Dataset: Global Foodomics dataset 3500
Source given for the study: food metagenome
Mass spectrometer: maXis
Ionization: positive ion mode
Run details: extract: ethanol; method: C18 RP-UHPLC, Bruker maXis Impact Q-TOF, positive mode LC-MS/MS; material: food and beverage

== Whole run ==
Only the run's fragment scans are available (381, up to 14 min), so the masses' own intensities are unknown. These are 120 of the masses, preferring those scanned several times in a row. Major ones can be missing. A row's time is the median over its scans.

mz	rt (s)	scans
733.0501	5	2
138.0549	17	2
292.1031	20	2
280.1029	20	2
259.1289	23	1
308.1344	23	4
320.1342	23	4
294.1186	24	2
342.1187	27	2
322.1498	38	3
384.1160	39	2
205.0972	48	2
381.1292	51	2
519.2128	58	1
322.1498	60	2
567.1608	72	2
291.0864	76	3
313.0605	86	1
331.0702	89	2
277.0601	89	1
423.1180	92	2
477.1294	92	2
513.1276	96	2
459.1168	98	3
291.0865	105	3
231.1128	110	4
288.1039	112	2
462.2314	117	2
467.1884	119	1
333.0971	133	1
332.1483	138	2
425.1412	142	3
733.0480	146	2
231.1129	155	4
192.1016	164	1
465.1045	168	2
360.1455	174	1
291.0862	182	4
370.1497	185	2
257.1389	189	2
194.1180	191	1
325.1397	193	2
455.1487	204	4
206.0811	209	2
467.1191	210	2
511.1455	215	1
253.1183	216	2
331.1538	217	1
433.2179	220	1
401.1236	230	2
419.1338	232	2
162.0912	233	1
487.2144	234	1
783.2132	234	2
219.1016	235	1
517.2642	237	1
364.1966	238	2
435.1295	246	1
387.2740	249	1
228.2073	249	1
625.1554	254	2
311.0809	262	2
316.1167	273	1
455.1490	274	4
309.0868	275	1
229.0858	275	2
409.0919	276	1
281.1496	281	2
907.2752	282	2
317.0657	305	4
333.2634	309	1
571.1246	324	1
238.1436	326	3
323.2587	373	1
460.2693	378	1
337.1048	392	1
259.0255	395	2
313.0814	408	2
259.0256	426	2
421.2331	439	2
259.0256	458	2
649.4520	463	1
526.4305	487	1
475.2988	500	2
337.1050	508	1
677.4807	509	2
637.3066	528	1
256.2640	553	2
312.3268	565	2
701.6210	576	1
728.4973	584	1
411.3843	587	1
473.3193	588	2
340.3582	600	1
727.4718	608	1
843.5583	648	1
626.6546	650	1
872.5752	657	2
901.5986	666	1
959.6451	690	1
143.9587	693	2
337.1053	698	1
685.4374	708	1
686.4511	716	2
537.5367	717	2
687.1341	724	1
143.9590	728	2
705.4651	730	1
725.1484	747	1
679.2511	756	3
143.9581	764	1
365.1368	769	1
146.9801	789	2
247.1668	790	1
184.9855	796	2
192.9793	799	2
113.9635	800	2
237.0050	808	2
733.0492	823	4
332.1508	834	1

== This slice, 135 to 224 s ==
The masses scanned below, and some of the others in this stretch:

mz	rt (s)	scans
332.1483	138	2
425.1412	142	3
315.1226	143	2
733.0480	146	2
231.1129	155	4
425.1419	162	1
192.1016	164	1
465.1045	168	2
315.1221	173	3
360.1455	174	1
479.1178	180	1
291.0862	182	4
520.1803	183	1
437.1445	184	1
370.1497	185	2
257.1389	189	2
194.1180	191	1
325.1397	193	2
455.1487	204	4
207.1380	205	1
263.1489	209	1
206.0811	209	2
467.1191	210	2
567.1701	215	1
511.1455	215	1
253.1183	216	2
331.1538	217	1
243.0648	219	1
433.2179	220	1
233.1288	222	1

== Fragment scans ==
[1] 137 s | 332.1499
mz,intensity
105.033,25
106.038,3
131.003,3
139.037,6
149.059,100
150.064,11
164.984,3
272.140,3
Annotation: Likely Diethylene glycol dibenzoate, O=C(OCCOCCOC(=O)c1ccccc1)c1ccccc1 or a close isomer (C18H18O5, [M+NH4]+). Confidence 0.88. Class: Benzene and substituted derivatives.
Chance of each structure for C18H18O5 [M+NH4]+:
Diethylene glycol dibenzoate, O=C(OCCOCCOC(=O)c1ccccc1)c1ccccc1, p=0.48
other, p=0.52
Peak formulas, by exact mass:
m/z 105.033 C7H5O+
m/z 149.059 C9H9O2+ (loss of C9H13NO3)

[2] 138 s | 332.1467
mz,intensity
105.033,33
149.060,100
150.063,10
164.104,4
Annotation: Ranked ion formulas (unconfirmed): C16H23NNaO5+, score 0.16. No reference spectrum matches.

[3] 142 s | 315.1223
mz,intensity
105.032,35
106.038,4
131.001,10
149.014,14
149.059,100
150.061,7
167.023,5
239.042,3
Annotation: Diethylene glycol dibenzoate, O=C(OCCOCCOC(=O)c1ccccc1)c1ccccc1 or a close isomer (C18H18O5, [M+H]+). Confidence 0.94.
Chance of each structure for C18H18O5 [M+H]+:
Diethylene glycol dibenzoate, O=C(OCCOCCOC(=O)c1ccccc1)c1ccccc1, p=0.41
other, p=0.59
Peak formulas, by exact mass:
m/z 149.059 C9H9O2+ (loss of C9H10O3)

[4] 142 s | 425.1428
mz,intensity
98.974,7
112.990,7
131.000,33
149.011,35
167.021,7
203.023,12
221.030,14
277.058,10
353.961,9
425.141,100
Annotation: Ranked ion formulas (unconfirmed): C14H26N4O9P+, score 0.19. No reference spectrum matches.

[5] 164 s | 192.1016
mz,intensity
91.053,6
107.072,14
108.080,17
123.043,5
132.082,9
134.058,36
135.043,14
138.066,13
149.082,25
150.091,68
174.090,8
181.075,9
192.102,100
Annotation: Ion formula C11H14NO2+; adduct and structure open. This scan alone may not settle the call. Confidence 0.97.
Peak formulas, by exact mass:
m/z 91.053 C7H7+ (loss of C4H7NO2)
m/z 107.072 C7H9N+•
m/z 108.080 C7H10N+ (loss of C4H4O2)
m/z 123.043 C7H7O2+ (loss of C4H7N)
m/z 132.082 C9H10N+ (loss of C2H4O2)
m/z 150.091 C9H12NO+ (loss of C2H2O)
m/z 174.090 C11H12NO+ (loss of H2O)
m/z 192.102 C11H14NO2+ (precursor)

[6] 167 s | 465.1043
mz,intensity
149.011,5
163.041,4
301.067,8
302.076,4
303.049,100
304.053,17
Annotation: Best ion formula, uncertain: C21H21O12+. This scan alone may not settle the call. Confidence 0.79.
Chance of each structure:
Delphinidin 3-galactoside, OCC1OC(Oc2cc3c(O)cc(O)cc3[o+]c2-c2cc(O)c(O)c(O)c2)C(O)C(O)C1O as [M]+, p=0.28
Delphinidin 3-galactoside, [O-]c1c(O)cc(-c2[o+]c3cc(O)cc(O)c3cc2OC2OC(CO)C(O)C(O)C2O)cc1O as [M+H]+, p=0.09
Isoquercitroside, O=c1c(OC2OC(C(O)CO)C(O)C2O)c(-c2ccc(O)c(O)c2)oc2cc(O)cc(O)c12 as [M+H]+, p=0.05
Hyperoside, O=c1c(OC2OC(CO)C(O)C(O)C2O)c(-c2ccc(O)c(O)c2)oc2cc(O)cc(O)c12 as [M+H]+, p=0.03
other, p=0.55
Peak formulas, by exact mass:
m/z 303.049 C15H11O7+ (loss of C6H10O5)

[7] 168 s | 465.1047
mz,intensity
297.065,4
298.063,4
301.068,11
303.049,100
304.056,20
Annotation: Ranked ion formulas (unconfirmed): C17H22N4NaO8S+, score 0.21; C23H21N4O3S2+, score 0.09. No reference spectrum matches.

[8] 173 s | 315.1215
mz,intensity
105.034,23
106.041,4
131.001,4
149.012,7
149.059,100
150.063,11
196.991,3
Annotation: [M+H]+ of C18H18O5, probably Diethylene glycol dibenzoate, O=C(OCCOCCOC(=O)c1ccccc1)c1ccccc1. This scan alone may not settle the call. Confidence 0.74.
Chance of each structure for C18H18O5 [M+H]+:
Diethylene glycol dibenzoate, O=C(OCCOCCOC(=O)c1ccccc1)c1ccccc1, p=0.74
other, p=0.26
Peak formulas, by exact mass:
m/z 149.059 C9H9O2+ (piece *CCOC(=O)c1ccccc1)

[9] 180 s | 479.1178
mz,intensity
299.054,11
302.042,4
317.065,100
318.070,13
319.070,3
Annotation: Ion formula C22H23O12+; adduct and structure open. Confidence 1.00.
Peak formulas, by exact mass:
m/z 299.054 C16H11O6+ (loss of C6H12O6)
m/z 317.065 C16H13O7+ (loss of C6H10O5)

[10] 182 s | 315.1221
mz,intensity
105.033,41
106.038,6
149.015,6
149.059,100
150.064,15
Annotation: Likely Diethylene glycol dibenzoate, O=C(OCCOCCOC(=O)c1ccccc1)c1ccccc1 or a close isomer (C18H18O5, [M+H]+). Confidence 0.89.
Chance of each structure for C18H18O5 [M+H]+:
Diethylene glycol dibenzoate, O=C(OCCOCCOC(=O)c1ccccc1)c1ccccc1, p=0.42
other, p=0.58
Peak formulas, by exact mass:
m/z 105.033 C7H5O+
m/z 149.059 C9H9O2+ (loss of C9H10O3)

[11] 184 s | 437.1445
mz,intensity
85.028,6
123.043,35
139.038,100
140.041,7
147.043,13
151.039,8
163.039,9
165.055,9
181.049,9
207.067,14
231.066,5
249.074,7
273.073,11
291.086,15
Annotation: Mass differences fit C6H10O4 to 291.086. Small ions: 85.028 C4H5O2+. No formula scored well. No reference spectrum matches.

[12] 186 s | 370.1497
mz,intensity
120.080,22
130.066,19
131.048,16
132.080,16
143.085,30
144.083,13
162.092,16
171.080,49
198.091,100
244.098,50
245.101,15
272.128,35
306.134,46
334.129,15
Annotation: Ion C17H24NO8+, likely [M+H]+ of C17H23NO8; structure open. Confidence 0.95.
Peak formulas, by exact mass:
m/z 130.066 C9H8N+
m/z 131.048 C9H7O+
m/z 132.080 C9H10N+
m/z 143.085 C11H11+
m/z 162.092 C10H12NO+
m/z 171.080 C12H11O+ (loss of C5H13NO7)
m/z 198.091 C13H12NO+
m/z 272.128 C16H18NO3+
m/z 306.134 C16H20NO5+ (loss of CH2O2 + H2O)
m/z 334.129 C17H20NO6+ (loss of 2 H2O)

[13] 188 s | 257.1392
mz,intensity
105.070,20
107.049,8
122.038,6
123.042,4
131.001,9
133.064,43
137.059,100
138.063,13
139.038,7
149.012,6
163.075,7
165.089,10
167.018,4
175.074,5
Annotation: Ion C13H21O5+, likely [M+H]+ of C13H20O5; structure open. This scan alone may not settle the call. Confidence 0.92.
Chance of each structure for C13H20O5 [M+H]+:
2-[4-(3-Hydroxypropyl)-2-methoxyphenoxy]-1,3-propanediol, COc1cc(CCCO)ccc1OC(CO)CO, p=0.45
other, p=0.55
Peak formulas, by exact mass:
m/z 105.070 C8H9+ (loss of C5H12O5)
m/z 107.049 C7H7O+ (loss of C6H14O4)
m/z 137.059 C8H9O2+ (loss of C5H12O3)
m/z 163.075 C10H11O2+

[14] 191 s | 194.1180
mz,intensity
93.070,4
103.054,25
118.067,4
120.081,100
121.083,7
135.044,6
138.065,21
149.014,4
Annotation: Tentatively Ethyl L-phenylalanate, CCOC(=O)C(N)Cc1ccccc1 (C11H15NO2, [M+H]+). Confidence 0.61.
Chance of each structure for C11H15NO2 [M+H]+:
Ethyl L-phenylalanate, CCOC(=O)C(N)Cc1ccccc1, p=0.61
other, p=0.39
Peak formulas, by exact mass:
m/z 103.054 C8H7+ (loss of C3H9NO2)
m/z 120.081 C8H10N+ (loss of C3H6O2)
m/z 135.044 C8H7O2+ (loss of C3H9N)

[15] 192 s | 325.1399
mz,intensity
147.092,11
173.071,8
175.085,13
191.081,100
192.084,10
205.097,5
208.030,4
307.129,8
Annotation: Ranked ion formulas (unconfirmed): C15H21N2O6+, score 0.50. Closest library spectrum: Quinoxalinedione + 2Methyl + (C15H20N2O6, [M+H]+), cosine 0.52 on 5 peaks; too weak to name it.

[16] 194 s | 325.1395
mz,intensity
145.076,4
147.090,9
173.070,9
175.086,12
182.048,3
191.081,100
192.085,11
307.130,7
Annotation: [M+H]+ of C15H20N2O6, probably Quinoxalinedione + 2Methyl +, Cc1cc2[nH]c(=O)c(=O)n(CC(O)C(O)C(O)CO)c2cc1C. Confidence 0.78.
Chance of each structure for C15H20N2O6 [M+H]+:
Quinoxalinedione + 2Methyl +, Cc1cc2[nH]c(=O)c(=O)n(CC(O)C(O)C(O)CO)c2cc1C, p=0.78
Cc1cc2[nH]c(=O)c(=O)[nH]c2c(CC(O)C(O)C(O)CO)c1C, p=0.05
other, p=0.17
Peak formulas, by exact mass:
m/z 145.076 C9H9N2+ (loss of C6H12O6)
m/z 173.070 C10H9N2O+ (loss of C5H12O5)
m/z 175.086 C10H11N2O+ (loss of C5H10O5)
m/z 191.081 C10H11N2O2+ (piece *n1c(=O)c(=O)[nH]c2cc(C)c(C)cc21)

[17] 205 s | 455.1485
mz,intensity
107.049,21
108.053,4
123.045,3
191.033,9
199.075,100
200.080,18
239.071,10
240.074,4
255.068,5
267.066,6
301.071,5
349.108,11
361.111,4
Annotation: Ion C28H23O6+, likely [M+H]+ of C28H22O6; structure open. Confidence 0.97.
Peak formulas, by exact mass:
m/z 107.049 C7H7O+
m/z 191.033 C10H7O4+
m/z 199.075 C13H11O2+
m/z 239.071 C15H11O3+
m/z 301.071 C16H13O6+ (loss of C12H10)

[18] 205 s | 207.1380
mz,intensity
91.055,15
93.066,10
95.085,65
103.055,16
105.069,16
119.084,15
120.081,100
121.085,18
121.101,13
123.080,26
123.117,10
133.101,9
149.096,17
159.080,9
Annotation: Small ions: 149.096 C10H13O+, 133.101 C10H13+, 123.117 C9H15+, 123.080 C8H11O+, 121.101 C9H13+, 105.069 C8H9+, 95.085 C7H11+. No formula scored well. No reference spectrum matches.

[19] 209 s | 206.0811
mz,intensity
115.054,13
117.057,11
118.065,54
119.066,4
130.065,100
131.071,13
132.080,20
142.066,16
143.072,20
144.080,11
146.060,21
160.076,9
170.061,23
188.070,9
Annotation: [M+H]+, C11H11NO3, O=C(O)C(O)Cc1c[nH]c2ccccc12, Indolelactic acid [level 2].
Peak formulas, by exact mass:
m/z 115.054 C9H7+ (loss of C2H5NO3)
m/z 117.057 C8H7N+•
m/z 118.065 C8H8N+ (piece *c1c[nH]c2ccccc12)
m/z 130.065 C9H8N+ indolylmethyl (quinolinium)
m/z 132.080 C9H10N+ (piece *Cc1c[nH]c2ccccc12)
m/z 142.066 C10H8N+ (loss of CH2O2 + H2O)
m/z 143.072 C10H9N+•
m/z 144.080 C10H10N+ (loss of CH2O3)
m/z 146.060 C9H8NO+ (loss of C2H4O2)
m/z 160.076 C10H10NO+ (loss of CH2O2)
m/z 188.070 C11H10NO2+ (loss of H2O)

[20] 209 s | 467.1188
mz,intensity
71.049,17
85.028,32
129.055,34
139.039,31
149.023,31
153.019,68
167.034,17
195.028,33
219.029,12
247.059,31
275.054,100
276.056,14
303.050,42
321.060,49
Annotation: Tentatively CC1OC(OC2C(=O)c3c(O)cc(O)cc3OC2c2cc(O)c(O)c(O)c2)C(O)C(O)C1O or a related isomer (C21H22O12, [M+H]+). Confidence 0.50. Class: Flavonoids.
Chance of each structure for C21H22O12 [M+H]+:
CC1OC(OC2C(=O)c3c(O)cc(O)cc3OC2c2cc(O)c(O)c(O)c2)C(O)C(O)C1O, p=0.31
other, p=0.69
Peak formulas, by exact mass:
m/z 71.049 C4H7O+
m/z 85.028 C4H5O2+
m/z 129.055 C6H9O3+
m/z 139.039 C7H7O3+
m/z 149.023 C8H5O3+
m/z 153.019 C7H5O4+
m/z 167.034 C8H7O4+
m/z 195.028 C9H7O5+
m/z 219.029 C11H7O5+
m/z 247.059 C13H11O5+
m/z 275.054 C14H11O6+ (loss of C7H12O6)
m/z 303.050 C15H11O7+ (loss of C6H12O5)
m/z 321.060 C15H13O8+ (loss of C6H10O4)

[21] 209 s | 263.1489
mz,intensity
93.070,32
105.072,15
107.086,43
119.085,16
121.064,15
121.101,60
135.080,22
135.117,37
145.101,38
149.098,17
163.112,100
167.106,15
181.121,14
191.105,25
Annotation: Ranked ion formulas (unconfirmed): C12H23O6+, score 0.67. If right, neutral C12H22O6, [M+H]+. If C12H23O6+: peaks explained: 167.106 C10H15O2+, 163.112 C11H15O+, 145.101 C11H13+, 135.117 C10H15+, 135.080 C9H11O+, 121.101 C9H13+, 121.064 C8H9O+, 119.085 C9H11+, 107.086 C8H11+, 93.070 C7H9+. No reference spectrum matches.

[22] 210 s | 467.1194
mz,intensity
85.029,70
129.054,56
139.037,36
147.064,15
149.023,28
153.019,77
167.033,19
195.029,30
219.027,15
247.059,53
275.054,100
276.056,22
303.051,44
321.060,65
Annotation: Tentatively CC1OC(OC2C(=O)c3c(O)cc(O)cc3OC2c2cc(O)c(O)c(O)c2)C(O)C(O)C1O or a related isomer (C21H22O12, [M+H]+). Confidence 0.50. Class: Flavonoids.
Chance of each structure for C21H22O12 [M+H]+:
CC1OC(OC2C(=O)c3c(O)cc(O)cc3OC2c2cc(O)c(O)c(O)c2)C(O)C(O)C1O, p=0.31
other, p=0.69
Peak formulas, by exact mass:
m/z 85.029 C4H5O2+
m/z 129.054 C6H9O3+
m/z 147.064 C6H11O4+
m/z 149.023 C8H5O3+
m/z 153.019 C7H5O4+
m/z 167.033 C8H7O4+
m/z 195.029 C9H7O5+
m/z 247.059 C13H11O5+
m/z 275.054 C14H11O6+ (loss of C7H12O6)
m/z 321.060 C15H13O8+ (loss of C6H10O4)

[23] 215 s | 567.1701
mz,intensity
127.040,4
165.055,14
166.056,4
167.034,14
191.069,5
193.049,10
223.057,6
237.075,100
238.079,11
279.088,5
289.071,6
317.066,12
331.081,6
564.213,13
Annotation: Ion formula C26H31O14+; adduct and structure open. Confidence 0.91.
Peak formulas, by exact mass:
m/z 127.040 C6H7O3+
m/z 165.055 C9H9O3+
m/z 167.034 C8H7O4+
m/z 193.049 C10H9O4+
m/z 237.075 C12H13O5+
m/z 289.071 C15H13O6+
m/z 317.066 C16H13O7+
m/z 331.081 C17H15O7+

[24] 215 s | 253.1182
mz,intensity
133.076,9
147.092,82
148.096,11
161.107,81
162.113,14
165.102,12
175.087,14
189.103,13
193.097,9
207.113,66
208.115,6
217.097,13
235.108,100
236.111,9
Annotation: Ion C12H17N2O4+, likely [M+H]+ of C12H16N2O4; structure open. Confidence 1.00.
Chance of each structure for C12H16N2O4 [M+H]+:
3-ethyl-2,5-pyrazinedipropanoic acid, CCc1nc(CCC(=O)O)cnc1CCC(=O)O, p=0.43
Cc1nc(CCC(=O)O)c(C)nc1CCC(=O)O, p=0.11
O=C(O)CCCc1cnc(CCCC(=O)O)cn1 (in silico), p=0.03
other, p=0.43
Peak formulas, by exact mass:
m/z 133.076 C8H9N2+ (loss of C4H8O4)
m/z 147.092 C9H11N2+ (loss of C3H6O4)
m/z 161.107 C10H13N2+ (loss of C2H4O4)
m/z 165.102 C9H13N2O+ (loss of C3H4O3)
m/z 175.087 C10H11N2O+ (loss of C2H6O3)
m/z 189.103 C11H13N2O+ (loss of CH2O2 + H2O)
m/z 193.097 C10H13N2O2+ (loss of C2H4O2)
m/z 207.113 C11H15N2O2+ (loss of CH2O2)
m/z 217.097 C12H13N2O2+ (loss of 2 H2O)
m/z 235.108 C12H15N2O3+ (loss of H2O)

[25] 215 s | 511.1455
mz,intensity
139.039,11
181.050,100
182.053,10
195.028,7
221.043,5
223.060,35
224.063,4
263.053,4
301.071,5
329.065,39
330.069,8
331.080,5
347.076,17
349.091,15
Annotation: Ion C23H27O13+, likely [M+H]+ of C23H26O13; structure open. Confidence 0.96.
Peak formulas, by exact mass:
m/z 139.039 C7H7O3+
m/z 181.050 C9H9O4+
m/z 195.028 C9H7O5+
m/z 223.060 C11H11O5+
m/z 301.071 C16H13O6+
m/z 329.065 C17H13O7+ (loss of C6H14O6)
m/z 347.076 C17H15O8+ (loss of C6H12O5)
m/z 349.091 C17H17O8+ (loss of C6H10O5)

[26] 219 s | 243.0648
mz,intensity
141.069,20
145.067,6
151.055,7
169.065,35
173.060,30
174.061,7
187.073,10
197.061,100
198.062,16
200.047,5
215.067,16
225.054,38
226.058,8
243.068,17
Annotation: Mass differences fit H2O to 225.054, C2H2O3 to 169.065. No formula scored well. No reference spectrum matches.

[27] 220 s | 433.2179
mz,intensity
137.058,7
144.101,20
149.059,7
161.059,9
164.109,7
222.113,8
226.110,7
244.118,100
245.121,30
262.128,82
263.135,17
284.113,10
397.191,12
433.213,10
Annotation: Small ions: 144.101 C7H14NO2+. No formula scored well. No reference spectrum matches.

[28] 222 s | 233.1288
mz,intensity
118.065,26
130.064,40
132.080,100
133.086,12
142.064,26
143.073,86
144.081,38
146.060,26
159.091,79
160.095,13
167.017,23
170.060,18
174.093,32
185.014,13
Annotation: Tentative: Tryptophan ethyl ester (C13H16N2O2, [M+H]+), CCOC(=O)C(N)Cc1c[nH]c2ccccc12, or a close isomer.
Peak formulas, by exact mass:
m/z 118.065 C8H8N+ (loss of C5H9NO2)
m/z 130.064 C9H8N+ (loss of C4H9NO2)
m/z 132.080 C9H10N+ (loss of C4H7NO2)
m/z 142.064 C10H8N+ (loss of C3H9NO2)
m/z 143.073 C10H9N+•
m/z 144.081 C10H10N+ (loss of C3H7NO2)
m/z 146.060 C9H8NO+ (loss of C4H9NO)
m/z 159.091 C10H11N2+ (loss of C3H6O2)
m/z 170.060 C11H8NO+

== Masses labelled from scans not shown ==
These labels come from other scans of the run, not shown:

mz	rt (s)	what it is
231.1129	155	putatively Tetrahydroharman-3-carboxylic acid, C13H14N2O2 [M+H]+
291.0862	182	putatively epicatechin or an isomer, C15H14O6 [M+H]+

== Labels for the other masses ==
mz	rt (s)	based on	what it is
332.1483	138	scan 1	likely Diethylene glycol dibenzoate or an isomer, C18H18O5 [M+NH4]+, usually a lab contaminant
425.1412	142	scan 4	no label
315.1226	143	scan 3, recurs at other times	Diethylene glycol dibenzoate or an isomer, C18H18O5 [M+H]+, usually a lab contaminant (perhaps background, or a peak's tail)
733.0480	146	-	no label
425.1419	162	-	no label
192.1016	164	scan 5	probably C11H14NO2+
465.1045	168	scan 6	tentatively C21H21O12+
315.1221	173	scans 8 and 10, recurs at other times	likely Diethylene glycol dibenzoate, C18H18O5 [M+H]+, usually a lab contaminant (perhaps background, or a peak's tail)
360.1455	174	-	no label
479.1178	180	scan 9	C22H23O12+
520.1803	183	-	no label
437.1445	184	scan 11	no label
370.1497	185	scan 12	probably C17H23NO8 [M+H]+
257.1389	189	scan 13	probably C13H20O5 [M+H]+
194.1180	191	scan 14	tentatively Ethyl L-phenylalanate, C11H15NO2 [M+H]+
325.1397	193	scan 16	likely Quinoxalinedione + 2Methyl +, C15H20N2O6 [M+H]+
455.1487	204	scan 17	probably C28H22O6 [M+H]+
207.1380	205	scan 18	no label
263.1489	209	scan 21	no label
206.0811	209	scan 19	putatively Indolelactic acid, C11H11NO3 [M+H]+
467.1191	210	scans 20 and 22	tentatively CC1OC(OC2C(=O)c3c(O)cc(O)cc3OC2c2cc(O)c(O)c(O)c2)C(O)C(O)C1O or an isomer, C21H22O12 [M+H]+
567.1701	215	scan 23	C26H31O14+
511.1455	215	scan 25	probably C23H26O13 [M+H]+
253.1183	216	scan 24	probably C12H16N2O4 [M+H]+
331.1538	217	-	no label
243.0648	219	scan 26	no label
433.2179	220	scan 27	no label
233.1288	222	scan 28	tentatively Tryptophan ethyl ester or an isomer, C13H16N2O2 [M+H]+